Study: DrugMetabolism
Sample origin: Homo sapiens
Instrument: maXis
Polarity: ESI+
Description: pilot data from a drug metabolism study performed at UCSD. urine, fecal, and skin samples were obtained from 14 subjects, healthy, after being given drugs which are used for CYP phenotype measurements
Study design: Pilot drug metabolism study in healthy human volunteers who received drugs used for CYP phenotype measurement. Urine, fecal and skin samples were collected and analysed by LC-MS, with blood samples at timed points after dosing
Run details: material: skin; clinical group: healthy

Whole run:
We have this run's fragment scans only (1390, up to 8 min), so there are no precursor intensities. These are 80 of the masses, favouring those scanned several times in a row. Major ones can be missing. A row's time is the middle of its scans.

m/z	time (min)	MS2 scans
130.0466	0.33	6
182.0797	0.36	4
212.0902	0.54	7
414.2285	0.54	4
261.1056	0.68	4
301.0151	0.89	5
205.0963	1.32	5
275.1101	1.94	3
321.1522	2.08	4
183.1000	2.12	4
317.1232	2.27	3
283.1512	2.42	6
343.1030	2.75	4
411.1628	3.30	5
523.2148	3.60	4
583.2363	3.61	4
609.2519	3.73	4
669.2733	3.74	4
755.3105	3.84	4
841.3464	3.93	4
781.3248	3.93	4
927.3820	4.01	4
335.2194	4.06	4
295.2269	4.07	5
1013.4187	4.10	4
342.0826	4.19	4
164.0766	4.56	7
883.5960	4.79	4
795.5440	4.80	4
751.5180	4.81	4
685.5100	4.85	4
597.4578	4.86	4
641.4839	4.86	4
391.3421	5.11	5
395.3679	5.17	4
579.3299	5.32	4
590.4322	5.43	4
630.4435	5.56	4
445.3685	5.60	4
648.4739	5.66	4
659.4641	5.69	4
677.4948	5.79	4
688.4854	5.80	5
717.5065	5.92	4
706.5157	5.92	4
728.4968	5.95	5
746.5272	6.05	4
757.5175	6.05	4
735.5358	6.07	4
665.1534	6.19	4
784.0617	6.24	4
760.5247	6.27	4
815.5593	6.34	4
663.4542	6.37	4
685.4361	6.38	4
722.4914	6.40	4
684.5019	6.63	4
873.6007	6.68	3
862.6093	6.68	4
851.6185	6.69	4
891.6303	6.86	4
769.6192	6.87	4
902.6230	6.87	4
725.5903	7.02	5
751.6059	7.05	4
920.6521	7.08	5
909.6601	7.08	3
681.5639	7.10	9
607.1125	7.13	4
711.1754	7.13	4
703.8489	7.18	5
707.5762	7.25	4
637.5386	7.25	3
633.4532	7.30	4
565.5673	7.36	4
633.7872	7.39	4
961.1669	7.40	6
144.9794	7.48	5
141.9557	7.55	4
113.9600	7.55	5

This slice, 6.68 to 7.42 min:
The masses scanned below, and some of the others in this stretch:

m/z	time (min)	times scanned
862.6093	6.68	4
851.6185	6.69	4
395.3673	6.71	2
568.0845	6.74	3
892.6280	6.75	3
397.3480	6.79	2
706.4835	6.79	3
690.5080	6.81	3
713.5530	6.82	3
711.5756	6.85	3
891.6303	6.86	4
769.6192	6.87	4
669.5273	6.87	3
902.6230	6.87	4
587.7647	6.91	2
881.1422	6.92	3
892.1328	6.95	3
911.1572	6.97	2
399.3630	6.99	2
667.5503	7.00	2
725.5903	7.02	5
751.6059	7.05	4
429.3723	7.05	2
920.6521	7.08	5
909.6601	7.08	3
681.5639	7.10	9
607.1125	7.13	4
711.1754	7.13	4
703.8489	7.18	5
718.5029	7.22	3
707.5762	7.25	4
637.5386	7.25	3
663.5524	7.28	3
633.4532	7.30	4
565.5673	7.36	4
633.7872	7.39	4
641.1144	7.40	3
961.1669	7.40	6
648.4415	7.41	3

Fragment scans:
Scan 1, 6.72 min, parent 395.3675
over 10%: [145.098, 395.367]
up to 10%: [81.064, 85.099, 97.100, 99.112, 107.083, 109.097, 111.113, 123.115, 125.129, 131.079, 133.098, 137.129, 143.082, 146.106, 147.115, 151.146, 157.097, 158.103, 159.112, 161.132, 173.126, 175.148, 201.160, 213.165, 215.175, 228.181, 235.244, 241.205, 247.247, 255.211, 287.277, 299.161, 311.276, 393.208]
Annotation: Tentative composition C29H47+.

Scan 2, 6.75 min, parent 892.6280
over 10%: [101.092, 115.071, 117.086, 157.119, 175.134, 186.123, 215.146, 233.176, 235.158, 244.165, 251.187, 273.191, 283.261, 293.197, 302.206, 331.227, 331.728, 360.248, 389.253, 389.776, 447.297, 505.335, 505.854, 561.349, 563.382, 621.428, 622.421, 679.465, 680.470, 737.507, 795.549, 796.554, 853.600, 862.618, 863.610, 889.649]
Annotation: Precursor loses CH2O to 862.618. No formula scored well. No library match.

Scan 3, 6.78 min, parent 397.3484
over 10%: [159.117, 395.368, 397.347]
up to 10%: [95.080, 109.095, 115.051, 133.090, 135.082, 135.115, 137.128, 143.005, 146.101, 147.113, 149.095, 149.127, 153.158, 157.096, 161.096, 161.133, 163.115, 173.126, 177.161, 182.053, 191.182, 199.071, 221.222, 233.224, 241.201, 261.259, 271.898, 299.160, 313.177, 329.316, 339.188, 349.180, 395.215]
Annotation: Tentative composition C28H45O+. A better scan would help confirm this.

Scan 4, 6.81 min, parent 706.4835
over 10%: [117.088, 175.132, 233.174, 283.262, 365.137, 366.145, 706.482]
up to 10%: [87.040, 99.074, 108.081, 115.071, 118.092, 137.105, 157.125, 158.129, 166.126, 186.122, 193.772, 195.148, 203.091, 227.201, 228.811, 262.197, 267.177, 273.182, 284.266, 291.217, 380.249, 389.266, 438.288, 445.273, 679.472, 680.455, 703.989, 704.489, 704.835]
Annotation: Precursor loses HCN to 679.472. Small ions: 108.081 C7H10N+. No formula scored well. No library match.

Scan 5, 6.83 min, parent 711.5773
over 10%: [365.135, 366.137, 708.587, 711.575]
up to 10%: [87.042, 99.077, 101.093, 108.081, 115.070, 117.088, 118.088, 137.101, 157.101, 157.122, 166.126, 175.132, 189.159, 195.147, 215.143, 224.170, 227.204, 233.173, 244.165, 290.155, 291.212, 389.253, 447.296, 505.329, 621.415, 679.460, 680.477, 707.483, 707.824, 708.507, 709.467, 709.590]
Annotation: Tentative composition C42H79O8+. This ion alone may not settle the call.

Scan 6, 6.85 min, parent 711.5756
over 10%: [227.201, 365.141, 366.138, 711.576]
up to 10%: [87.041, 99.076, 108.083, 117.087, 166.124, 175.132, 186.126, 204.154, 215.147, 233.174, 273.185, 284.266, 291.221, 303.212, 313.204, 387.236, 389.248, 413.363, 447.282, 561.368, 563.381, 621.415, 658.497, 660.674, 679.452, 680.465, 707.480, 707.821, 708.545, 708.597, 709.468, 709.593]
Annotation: Tentative composition C42H79O8+. This ion alone may not settle the call.

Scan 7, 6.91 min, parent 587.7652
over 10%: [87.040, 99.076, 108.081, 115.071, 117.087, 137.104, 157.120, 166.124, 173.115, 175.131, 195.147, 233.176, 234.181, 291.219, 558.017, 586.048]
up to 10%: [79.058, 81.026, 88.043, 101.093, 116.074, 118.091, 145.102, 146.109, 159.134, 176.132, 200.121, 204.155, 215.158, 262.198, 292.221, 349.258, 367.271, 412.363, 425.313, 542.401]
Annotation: Small ions: 166.124 C10H16NO+, 108.081 C7H10N+. No formula scored well. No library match.

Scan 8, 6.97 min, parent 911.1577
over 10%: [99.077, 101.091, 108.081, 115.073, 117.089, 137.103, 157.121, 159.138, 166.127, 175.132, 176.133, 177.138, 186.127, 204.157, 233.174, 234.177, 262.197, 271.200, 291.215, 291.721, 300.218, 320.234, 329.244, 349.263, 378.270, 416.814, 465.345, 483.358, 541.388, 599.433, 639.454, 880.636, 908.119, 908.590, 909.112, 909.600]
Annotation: Small ions: 108.081 C7H10N+. No formula scored well. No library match.

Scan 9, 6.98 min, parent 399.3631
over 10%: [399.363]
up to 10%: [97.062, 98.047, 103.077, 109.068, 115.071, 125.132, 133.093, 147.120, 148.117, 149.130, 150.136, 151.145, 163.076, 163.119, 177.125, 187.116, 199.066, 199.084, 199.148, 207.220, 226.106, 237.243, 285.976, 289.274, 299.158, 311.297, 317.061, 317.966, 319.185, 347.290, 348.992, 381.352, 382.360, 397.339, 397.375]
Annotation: Precursor loses H2O to 381.352. Tentative composition C28H47O+. A better scan would help confirm this.

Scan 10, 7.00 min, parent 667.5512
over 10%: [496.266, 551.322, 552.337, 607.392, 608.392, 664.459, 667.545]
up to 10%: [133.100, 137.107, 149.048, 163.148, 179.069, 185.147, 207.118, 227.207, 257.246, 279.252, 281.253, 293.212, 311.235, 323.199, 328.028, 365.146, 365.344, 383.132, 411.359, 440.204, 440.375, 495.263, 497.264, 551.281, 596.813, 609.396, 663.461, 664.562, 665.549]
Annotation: Small ions: 163.148 C12H19+, 137.107 C8H13N2+. No formula scored well. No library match.

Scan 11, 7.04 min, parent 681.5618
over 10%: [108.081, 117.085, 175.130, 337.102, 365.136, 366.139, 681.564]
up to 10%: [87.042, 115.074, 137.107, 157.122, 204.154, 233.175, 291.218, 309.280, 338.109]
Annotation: Small ions: 137.107 C8H13N2+, 108.081 C7H10N+. No formula scored well. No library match.

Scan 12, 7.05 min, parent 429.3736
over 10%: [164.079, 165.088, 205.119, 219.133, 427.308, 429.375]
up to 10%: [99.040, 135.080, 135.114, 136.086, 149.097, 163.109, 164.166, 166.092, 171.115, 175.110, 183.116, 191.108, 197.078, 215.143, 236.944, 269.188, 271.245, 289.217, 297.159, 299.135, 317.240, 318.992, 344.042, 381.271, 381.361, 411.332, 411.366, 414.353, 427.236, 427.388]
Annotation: Ion formula C29H49O2+; adduct and structure open.

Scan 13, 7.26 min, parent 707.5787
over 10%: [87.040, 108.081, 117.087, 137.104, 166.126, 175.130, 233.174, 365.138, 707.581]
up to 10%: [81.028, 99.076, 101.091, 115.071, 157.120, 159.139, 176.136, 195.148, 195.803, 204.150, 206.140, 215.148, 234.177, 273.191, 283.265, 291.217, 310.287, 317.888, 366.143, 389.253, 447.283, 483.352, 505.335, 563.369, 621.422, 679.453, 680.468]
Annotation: Small ions: 159.139 C9H19O2+, 108.081 C7H10N+. No formula scored well. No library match.

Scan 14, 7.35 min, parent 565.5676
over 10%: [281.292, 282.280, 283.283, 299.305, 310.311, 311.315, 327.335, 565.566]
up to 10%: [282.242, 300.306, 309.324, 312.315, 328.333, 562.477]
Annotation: Likely N-[2-(hexadecanoylamino)ethyl]octadecanamide, CCCCCCCCCCCCCCCCCC(=O)NCCNC(=O)CCCCCCCCCCCCCCC or a close isomer (C36H72N2O2, [M+H]+).

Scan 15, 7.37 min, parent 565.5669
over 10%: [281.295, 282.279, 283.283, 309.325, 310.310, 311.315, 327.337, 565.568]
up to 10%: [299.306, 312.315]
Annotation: Likely N-[2-(hexadecanoylamino)ethyl]octadecanamide, CCCCCCCCCCCCCCCCCC(=O)NCCNC(=O)CCCCCCCCCCCCCCC or a close isomer (C36H72N2O2, [M+H]+).

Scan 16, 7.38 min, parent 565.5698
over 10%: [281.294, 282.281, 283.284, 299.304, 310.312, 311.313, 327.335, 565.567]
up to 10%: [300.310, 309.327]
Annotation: Likely N-[2-(hexadecanoylamino)ethyl]octadecanamide, CCCCCCCCCCCCCCCCCC(=O)NCCNC(=O)CCCCCCCCCCCCCCC or a close isomer (C36H72N2O2, [M+H]+).

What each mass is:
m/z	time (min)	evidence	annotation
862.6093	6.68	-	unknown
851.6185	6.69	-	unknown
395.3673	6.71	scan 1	tentatively C29H47+
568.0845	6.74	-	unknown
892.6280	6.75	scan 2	unknown
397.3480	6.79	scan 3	tentatively C28H45O+
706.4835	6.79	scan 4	unknown
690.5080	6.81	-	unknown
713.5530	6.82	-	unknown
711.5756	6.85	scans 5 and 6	tentatively C42H79O8+
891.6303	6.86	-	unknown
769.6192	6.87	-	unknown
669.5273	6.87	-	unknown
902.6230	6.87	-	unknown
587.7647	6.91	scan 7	unknown
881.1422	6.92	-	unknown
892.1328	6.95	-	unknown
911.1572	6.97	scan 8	unknown
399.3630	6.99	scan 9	tentatively C28H47O+
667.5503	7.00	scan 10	unknown
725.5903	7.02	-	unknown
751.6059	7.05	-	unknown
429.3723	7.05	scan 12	probably C29H49O2+
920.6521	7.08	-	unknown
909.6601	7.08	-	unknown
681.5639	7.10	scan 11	unknown
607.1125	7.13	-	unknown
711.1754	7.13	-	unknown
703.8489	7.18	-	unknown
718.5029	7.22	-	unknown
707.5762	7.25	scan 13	unknown
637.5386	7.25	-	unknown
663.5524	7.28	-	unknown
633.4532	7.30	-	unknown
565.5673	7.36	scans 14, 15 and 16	likely N-[2-(hexadecanoylamino)ethyl]octadecanamide or an isomer, C36H72N2O2 [M+H]+, usually a lab contaminant
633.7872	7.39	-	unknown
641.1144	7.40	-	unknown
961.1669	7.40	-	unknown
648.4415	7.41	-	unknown